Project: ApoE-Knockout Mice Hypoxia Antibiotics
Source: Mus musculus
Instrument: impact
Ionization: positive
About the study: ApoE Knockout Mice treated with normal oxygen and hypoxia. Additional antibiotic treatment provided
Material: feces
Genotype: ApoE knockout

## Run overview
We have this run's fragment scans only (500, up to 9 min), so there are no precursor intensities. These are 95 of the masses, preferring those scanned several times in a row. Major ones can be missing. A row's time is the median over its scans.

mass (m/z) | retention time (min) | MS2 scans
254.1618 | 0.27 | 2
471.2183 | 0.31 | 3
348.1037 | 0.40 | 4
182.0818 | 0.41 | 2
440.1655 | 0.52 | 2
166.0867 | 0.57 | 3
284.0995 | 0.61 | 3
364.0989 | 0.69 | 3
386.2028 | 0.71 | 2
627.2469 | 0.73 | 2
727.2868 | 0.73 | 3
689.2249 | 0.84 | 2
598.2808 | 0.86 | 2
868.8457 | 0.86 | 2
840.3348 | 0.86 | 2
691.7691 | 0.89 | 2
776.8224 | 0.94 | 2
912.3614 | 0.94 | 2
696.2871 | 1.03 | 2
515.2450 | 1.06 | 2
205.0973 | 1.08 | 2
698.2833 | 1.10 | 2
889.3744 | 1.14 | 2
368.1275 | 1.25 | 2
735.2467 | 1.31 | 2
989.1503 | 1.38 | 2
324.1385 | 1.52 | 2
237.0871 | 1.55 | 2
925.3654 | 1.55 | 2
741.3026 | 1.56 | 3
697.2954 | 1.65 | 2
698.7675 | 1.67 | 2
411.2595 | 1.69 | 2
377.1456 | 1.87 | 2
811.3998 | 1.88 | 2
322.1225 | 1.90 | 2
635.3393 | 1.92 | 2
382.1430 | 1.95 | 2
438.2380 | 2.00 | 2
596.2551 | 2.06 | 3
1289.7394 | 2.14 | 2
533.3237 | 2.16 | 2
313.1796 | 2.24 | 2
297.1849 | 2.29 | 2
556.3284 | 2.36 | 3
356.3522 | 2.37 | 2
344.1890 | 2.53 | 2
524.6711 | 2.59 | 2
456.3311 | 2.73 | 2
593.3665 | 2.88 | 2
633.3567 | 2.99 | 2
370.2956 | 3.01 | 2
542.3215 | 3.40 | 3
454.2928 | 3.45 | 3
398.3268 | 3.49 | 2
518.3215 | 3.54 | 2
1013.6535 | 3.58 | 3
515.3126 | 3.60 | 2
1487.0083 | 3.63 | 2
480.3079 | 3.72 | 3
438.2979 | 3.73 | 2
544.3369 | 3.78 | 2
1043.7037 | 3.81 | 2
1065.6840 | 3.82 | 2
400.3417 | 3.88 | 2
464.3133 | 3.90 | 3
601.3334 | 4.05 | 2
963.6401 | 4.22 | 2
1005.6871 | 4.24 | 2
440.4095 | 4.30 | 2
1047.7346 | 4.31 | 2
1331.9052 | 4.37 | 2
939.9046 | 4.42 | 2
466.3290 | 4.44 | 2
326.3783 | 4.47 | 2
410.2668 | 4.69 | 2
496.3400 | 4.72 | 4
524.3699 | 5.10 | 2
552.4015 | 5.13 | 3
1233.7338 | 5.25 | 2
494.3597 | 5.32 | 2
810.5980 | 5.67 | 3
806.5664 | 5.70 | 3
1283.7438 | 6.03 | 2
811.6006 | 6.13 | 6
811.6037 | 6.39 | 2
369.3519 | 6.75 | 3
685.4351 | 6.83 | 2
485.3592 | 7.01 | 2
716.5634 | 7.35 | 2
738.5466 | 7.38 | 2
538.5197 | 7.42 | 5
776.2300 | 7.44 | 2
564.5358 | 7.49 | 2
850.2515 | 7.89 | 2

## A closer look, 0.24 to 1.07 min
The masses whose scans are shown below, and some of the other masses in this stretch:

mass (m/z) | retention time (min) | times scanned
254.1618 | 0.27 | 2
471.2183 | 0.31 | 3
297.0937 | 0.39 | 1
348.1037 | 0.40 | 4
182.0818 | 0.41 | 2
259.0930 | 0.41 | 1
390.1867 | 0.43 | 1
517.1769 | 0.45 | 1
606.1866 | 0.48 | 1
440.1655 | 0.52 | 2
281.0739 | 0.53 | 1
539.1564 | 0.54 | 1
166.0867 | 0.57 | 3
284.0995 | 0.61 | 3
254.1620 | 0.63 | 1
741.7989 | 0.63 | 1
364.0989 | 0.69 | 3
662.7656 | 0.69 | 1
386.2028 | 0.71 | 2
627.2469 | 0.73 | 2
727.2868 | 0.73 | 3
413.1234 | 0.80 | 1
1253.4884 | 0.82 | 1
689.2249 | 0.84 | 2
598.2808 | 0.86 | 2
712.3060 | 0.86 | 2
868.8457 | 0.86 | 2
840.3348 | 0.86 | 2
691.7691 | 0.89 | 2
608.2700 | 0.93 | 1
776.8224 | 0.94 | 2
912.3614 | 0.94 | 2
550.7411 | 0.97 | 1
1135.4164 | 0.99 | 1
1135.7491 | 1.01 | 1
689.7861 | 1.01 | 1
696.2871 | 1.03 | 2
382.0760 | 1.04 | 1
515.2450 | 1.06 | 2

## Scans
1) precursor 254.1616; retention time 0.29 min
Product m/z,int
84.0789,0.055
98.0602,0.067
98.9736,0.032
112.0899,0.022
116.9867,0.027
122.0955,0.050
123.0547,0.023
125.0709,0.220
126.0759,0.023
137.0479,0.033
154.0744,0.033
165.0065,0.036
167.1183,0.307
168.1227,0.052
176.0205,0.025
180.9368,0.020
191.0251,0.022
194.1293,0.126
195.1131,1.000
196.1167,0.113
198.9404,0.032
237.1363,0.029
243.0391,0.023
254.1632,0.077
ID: [M+H]+ of C11H19N5O2; a weak lead is Verpacamide A, NC(N)=NCCCC1NC(=O)C2CCCN2C1=O or something close to it. Likely class: Carboxylic acids and derivatives.
Fragment ions:
98.0602 C5H8NO+
122.0955 C8H12N+
125.0709 C6H9N2O+
167.1183 C9H15N2O+ (C2H5N3O lost)
194.1293 C10H16N3O+ (CH4N2O lost)
195.1131 C10H15N2O2+ (CH5N3 lost)
254.1632 precursor

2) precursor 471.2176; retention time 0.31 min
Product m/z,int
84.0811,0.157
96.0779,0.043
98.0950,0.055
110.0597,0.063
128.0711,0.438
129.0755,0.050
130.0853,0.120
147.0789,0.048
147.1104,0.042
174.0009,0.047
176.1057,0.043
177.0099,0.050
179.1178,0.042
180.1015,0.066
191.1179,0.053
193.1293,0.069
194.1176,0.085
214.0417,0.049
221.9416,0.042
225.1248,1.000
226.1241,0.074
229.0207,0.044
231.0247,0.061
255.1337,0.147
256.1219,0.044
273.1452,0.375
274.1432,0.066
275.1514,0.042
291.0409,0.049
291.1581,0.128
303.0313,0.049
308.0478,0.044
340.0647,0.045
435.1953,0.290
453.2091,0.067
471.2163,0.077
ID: Ion formula C18H35N2O12+; adduct and structure open.
Fragment ions:
84.0811 C5H10N+
110.0597 C6H8NO+
128.0711 C6H10NO2+
130.0853 C6H12NO2+
176.1057 C11H14NO+
179.1178 C10H15N2O+
180.1015 C10H14NO2+
191.1179 C11H15N2O+
194.1176 C11H16NO2+
231.0247 C7H7N2O7+
255.1337 C12H19N2O4+
273.1452 C12H21N2O5+
274.1432 C16H20NO3+
291.1581 C17H23O4+
303.0313 C6H11N2O12+
435.1953 C18H31N2O10+ (2 H2O lost)
453.2091 C18H33N2O11+ (H2O lost)
471.2163 precursor

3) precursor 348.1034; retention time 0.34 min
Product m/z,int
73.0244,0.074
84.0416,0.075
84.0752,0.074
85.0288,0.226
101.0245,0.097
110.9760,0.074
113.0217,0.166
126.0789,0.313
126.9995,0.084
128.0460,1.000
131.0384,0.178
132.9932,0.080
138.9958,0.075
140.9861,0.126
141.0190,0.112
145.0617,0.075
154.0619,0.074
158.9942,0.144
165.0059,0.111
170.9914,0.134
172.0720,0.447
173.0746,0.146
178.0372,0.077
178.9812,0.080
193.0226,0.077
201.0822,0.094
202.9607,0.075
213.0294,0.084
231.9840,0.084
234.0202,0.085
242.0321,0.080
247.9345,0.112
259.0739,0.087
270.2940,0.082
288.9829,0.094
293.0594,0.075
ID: Likely formula C12H17N3O9 ([M+H]+, ion C12H18N3O9+).
Fragment ions:
85.0288 C4H5O2+
113.0217 C3H3N3O2+•
128.0460 C4H6N3O2+
141.0190 C6H5O4+
172.0720 C6H10N3O3+
178.9812 C4H3O8+
Chance of each structure for C12H17N3O9 [M+H]+:
0.40 Cc1ncc([N+](=O)[O-])n1CCOC1OC(C(=O)O)C(O)C(O)C1O
0.05 Cc1nc([N+](=O)[O-])cn1CCOC1OC(C(=O)O)C(O)C(O)C1O (in silico)
0.55 something else

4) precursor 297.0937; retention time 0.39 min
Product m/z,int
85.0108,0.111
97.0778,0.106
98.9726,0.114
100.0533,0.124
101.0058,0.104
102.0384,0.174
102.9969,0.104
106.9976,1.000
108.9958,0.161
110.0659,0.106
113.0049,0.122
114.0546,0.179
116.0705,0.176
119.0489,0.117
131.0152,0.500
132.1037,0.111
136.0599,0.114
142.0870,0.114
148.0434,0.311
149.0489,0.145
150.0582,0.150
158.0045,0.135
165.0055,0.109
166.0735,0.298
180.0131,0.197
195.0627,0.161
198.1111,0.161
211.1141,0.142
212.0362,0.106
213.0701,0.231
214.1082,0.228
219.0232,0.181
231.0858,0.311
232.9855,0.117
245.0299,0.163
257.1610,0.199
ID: Best ion formula, uncertain: C10H21N2O4S2+. A better scan would help confirm this.

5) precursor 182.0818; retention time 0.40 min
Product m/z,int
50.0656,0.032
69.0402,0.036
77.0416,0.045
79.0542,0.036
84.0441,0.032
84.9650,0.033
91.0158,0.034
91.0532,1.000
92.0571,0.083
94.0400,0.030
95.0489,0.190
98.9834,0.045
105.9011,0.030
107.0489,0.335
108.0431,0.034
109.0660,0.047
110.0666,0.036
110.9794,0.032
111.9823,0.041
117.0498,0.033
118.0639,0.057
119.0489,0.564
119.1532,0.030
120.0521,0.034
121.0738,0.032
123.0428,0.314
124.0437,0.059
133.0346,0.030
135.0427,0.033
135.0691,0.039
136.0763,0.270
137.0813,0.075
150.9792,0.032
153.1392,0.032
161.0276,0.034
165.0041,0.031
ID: [M+H]+ of C9H11NO3, probably Tyrosine, NC(Cc1ccc(O)cc1)C(=O)O. A better scan would help confirm this.
Fragment ions:
91.0532 C7H7+ benzyl/tropylium
95.0489 C6H7O+ (*c1ccc(O)cc1)
107.0489 C7H7O+ hydroxybenzyl
119.0489 C8H7O+ (CH5NO2 lost)
136.0763 C8H10NO+ tyrosine immonium
Chance of each structure for C9H11NO3 [M+H]+:
0.82 Tyrosine, NC(Cc1ccc(O)cc1)C(=O)O
0.18 something else

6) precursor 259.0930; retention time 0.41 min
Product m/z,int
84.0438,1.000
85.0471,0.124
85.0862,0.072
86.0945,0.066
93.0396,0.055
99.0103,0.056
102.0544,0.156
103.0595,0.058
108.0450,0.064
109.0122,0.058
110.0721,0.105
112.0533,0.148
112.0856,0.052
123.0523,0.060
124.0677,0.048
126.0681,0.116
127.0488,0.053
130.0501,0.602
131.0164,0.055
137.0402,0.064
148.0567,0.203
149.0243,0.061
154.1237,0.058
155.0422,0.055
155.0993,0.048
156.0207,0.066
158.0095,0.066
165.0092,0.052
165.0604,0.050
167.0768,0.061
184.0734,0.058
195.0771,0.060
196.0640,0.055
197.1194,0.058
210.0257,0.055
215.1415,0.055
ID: Ion formula C10H15N2O6+; adduct and structure open. A better scan would help confirm this.
Fragment ions:
84.0438 C4H6NO+
102.0544 C4H8NO2+
108.0450 C6H6NO+
109.0122 C2H5O5+
130.0501 C5H8NO3+
195.0771 C9H11N2O3+ (CH2O2 + H2O lost)

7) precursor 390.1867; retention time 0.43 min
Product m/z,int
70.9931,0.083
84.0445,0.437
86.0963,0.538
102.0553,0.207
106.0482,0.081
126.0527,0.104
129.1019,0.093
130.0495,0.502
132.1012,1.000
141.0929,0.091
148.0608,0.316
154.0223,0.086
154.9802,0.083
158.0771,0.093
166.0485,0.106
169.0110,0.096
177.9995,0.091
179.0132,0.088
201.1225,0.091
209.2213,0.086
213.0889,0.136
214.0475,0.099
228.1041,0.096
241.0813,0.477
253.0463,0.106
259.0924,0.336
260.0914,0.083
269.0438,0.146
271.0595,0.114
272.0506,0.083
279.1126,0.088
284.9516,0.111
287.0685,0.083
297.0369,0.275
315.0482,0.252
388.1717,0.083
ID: Best ion formula, uncertain: C16H28N3O8+.
Fragment ions:
84.0445 C4H6NO+
86.0963 C5H12N+
102.0553 C4H8NO2+
129.1019 C6H13N2O+
130.0495 C5H8NO3+
132.1012 C6H14NO2+
148.0608 C5H10NO4+
201.1225 C9H17N2O3+
213.0889 C12H11N3O+•
241.0813 C10H13N2O5+
259.0924 C10H15N2O6+
260.0914 C14H14NO4+
Chance of each structure for C16H27N3O8 [M+H]+:
0.20 Glu-Glu-Ile, CCC(C)C(NC(=O)C(CCC(=O)O)NC(=O)C(N)CCC(=O)O)C(=O)O
0.11 Glu-Glu-Leu, CC(C)CC(NC(=O)C(CCC(=O)O)NC(=O)C(N)CCC(=O)O)C(=O)O
0.04 Ile-Glu-Glu, CCC(C)C(N)C(=O)NC(CCC(=O)O)C(=O)NC(CCC(=O)O)C(=O)O
0.65 something else

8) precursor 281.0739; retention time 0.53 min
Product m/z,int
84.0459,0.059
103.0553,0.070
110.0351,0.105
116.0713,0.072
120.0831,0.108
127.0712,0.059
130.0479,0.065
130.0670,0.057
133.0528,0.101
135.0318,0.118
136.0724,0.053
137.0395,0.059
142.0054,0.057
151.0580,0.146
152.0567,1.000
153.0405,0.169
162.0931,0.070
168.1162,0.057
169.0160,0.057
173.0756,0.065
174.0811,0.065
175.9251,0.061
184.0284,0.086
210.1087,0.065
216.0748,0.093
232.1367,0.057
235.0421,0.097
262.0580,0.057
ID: Best ion formula, uncertain: C10H14N2NaO6+. Another ion of the same compound would help confirm this.

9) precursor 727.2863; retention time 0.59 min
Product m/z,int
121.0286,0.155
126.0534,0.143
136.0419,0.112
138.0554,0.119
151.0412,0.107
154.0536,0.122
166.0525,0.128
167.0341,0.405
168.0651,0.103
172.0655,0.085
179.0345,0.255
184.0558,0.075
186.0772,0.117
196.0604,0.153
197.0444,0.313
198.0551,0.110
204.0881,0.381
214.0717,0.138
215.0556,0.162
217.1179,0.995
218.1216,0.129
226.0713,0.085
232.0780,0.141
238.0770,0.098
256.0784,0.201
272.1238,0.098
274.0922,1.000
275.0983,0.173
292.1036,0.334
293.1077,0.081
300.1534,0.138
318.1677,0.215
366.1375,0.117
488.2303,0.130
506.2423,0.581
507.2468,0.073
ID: By mass alone: 138.0554 C7H8NO2+. Ranked ion formulas (unconfirmed): C28H47N4O18+ 0.13.

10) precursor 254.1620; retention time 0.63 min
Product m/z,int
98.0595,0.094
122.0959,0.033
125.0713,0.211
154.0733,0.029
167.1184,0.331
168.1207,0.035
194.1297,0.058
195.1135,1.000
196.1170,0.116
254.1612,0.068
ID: Best ion formula, uncertain: C11H20N5O2+. A better scan would help confirm this.

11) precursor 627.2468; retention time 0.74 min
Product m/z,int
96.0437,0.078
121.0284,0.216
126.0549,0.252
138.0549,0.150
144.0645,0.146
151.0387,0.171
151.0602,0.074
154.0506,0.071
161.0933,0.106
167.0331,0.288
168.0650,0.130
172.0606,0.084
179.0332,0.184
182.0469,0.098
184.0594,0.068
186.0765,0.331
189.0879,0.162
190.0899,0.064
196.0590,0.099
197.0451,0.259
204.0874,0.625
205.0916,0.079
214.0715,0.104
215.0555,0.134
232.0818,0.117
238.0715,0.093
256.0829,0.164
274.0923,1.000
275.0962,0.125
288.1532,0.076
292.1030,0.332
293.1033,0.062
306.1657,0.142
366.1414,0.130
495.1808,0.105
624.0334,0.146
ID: By mass alone: 138.0549 C7H8NO2+, 126.0549 C6H8NO2+.

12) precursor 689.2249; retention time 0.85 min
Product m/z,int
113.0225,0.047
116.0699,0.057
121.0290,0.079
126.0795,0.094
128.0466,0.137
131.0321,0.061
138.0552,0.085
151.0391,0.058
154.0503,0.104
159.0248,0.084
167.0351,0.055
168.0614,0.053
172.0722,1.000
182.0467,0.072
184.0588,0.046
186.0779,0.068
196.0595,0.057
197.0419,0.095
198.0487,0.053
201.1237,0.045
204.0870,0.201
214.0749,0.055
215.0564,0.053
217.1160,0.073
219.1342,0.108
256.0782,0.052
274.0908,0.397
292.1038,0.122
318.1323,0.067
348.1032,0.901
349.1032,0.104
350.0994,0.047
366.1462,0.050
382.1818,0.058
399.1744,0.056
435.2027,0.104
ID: Likely formula C25H40N2O20 ([M+H]+, ion C25H41N2O20+). A better scan would help confirm this.
Fragment ions:
113.0225 C5H5O3+
116.0699 C5H10NO2+
121.0290 C7H5O2+
138.0552 C7H8NO2+
151.0391 C8H7O3+
154.0503 C7H8NO3+
196.0595 C9H10NO4+
201.1237 C9H17N2O3+
204.0870 C8H14NO5+
219.1342 C9H19N2O4+
274.0908 C11H16NO7+
292.1038 C14H16N2O5+•
318.1323 C17H20NO5+
348.1032 C14H20O10+•
349.1032 C16H17N2O7+
399.1744 C18H27N2O8+
435.2027 C23H31O8+

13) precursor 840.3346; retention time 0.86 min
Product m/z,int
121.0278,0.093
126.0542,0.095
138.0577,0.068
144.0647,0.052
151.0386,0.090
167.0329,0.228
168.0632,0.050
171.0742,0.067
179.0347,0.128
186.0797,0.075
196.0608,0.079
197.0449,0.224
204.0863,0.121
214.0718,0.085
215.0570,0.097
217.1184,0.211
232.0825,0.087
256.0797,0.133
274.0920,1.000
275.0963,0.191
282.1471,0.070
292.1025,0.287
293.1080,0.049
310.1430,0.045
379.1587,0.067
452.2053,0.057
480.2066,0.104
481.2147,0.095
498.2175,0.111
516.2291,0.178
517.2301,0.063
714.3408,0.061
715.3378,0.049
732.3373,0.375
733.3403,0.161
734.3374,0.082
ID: Neutral losses: C12H20O10 to 516.2291. By mass alone: 144.0647 C6H10NO3+.

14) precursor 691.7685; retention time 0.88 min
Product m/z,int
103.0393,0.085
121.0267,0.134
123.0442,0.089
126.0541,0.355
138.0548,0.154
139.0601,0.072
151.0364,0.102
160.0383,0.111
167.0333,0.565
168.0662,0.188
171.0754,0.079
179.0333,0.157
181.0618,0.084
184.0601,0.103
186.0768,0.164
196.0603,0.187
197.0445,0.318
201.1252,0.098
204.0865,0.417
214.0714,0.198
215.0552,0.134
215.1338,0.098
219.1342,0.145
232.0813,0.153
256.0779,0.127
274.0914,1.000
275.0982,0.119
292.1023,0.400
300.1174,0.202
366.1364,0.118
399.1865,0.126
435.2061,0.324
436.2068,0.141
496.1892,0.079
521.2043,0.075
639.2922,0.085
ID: By mass alone: 171.0754 C7H11N2O3+, 138.0548 C7H8NO2+, 123.0442 C7H7O2+, 103.0393 C4H7O3+.

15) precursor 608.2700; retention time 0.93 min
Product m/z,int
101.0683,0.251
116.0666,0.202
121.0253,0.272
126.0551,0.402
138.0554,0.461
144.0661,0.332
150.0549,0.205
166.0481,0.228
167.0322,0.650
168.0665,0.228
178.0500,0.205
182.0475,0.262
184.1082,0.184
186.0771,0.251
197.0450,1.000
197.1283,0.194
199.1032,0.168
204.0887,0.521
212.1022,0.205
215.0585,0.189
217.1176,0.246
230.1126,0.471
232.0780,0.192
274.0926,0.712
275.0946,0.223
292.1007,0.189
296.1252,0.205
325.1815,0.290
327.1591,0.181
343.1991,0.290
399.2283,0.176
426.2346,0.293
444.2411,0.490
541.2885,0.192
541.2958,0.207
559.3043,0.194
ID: By mass alone: 138.0554 C7H8NO2+, 126.0551 C6H8NO2+.

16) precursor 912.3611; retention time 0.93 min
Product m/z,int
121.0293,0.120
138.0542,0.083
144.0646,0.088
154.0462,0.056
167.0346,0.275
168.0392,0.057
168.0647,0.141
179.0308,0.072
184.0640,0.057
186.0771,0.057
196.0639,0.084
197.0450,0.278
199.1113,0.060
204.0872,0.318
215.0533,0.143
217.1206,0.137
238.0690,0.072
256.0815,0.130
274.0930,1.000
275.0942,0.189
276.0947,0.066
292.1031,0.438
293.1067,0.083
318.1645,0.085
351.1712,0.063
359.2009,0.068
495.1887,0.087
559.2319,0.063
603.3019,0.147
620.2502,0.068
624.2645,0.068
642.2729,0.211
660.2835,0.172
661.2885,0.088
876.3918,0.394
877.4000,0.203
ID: By mass alone: 144.0646 C6H10NO3+.

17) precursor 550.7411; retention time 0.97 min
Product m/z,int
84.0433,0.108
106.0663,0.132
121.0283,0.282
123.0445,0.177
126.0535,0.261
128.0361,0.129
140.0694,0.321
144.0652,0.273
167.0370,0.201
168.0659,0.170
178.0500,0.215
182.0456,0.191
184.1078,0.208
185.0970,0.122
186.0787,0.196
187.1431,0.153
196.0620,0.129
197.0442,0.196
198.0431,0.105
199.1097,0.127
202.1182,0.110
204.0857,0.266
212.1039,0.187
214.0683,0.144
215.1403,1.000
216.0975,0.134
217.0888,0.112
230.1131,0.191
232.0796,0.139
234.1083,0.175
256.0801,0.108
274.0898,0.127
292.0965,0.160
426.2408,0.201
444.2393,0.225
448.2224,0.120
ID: By mass alone: 168.0659 C8H10NO3+, 144.0652 C6H10NO3+, 123.0445 C7H7O2+.

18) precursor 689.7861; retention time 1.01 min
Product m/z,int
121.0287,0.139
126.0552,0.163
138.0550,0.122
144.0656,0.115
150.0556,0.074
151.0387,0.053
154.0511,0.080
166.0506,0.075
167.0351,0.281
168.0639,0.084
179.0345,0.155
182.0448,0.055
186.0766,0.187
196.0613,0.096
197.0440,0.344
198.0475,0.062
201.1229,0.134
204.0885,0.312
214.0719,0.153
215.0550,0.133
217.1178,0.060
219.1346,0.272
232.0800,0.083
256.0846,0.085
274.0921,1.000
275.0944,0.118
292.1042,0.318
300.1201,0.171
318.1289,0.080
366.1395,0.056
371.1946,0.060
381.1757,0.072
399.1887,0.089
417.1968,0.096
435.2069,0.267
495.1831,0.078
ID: By mass alone: 144.0656 C6H10NO3+, 138.0550 C7H8NO2+, 126.0552 C6H8NO2+.

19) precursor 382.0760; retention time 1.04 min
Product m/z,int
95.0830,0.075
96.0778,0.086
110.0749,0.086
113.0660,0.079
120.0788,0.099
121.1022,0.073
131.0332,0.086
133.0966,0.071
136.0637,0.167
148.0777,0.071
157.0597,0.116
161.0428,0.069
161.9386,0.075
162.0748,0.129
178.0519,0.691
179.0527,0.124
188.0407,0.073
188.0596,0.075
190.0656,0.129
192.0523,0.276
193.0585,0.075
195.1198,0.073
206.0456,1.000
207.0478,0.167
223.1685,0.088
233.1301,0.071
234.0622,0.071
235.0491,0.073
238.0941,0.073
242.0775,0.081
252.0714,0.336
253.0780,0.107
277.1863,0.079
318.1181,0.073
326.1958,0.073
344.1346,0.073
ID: Best ion formula, uncertain: C16H16NO10+. A better scan would help confirm this. Much of the strong signal is not assigned to this ion.

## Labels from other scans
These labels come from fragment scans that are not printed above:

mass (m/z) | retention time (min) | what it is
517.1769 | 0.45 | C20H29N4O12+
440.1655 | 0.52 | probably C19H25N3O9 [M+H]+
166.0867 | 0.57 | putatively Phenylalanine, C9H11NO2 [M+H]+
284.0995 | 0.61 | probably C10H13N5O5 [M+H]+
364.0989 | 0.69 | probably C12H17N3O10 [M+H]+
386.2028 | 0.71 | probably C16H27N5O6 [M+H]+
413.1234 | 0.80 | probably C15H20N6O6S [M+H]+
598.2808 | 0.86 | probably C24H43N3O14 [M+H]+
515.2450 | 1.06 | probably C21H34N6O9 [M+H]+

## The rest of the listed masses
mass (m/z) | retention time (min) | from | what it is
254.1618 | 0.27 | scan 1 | tentatively Verpacamide A or an isomer, C11H19N5O2 [M+H]+
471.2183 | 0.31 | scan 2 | C18H35N2O12+
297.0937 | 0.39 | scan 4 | tentatively C10H21N2O4S2+
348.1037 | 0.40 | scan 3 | probably C12H17N3O9 [M+H]+
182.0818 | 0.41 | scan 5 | likely Tyrosine, C9H11NO3 [M+H]+
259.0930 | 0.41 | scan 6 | probably C10H15N2O6+
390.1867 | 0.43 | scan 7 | tentatively C16H28N3O8+
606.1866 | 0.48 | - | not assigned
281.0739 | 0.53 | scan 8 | tentatively C10H14N2NaO6+
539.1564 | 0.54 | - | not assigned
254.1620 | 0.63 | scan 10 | tentatively C11H20N5O2+
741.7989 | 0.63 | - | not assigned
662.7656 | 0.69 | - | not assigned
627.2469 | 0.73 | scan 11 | not assigned
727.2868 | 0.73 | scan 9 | not assigned
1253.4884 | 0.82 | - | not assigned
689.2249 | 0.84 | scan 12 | probably C25H40N2O20 [M+H]+
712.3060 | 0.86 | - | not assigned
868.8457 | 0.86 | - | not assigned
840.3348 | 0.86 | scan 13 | not assigned
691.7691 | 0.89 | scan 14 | not assigned
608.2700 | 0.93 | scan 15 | not assigned
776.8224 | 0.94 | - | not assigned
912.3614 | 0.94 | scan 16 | not assigned
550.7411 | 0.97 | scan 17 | not assigned
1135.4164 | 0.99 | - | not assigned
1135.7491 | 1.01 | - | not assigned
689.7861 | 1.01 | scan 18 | not assigned
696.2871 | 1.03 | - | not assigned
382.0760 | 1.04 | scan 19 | tentatively C16H16NO10+ (the spectrum may be mixed)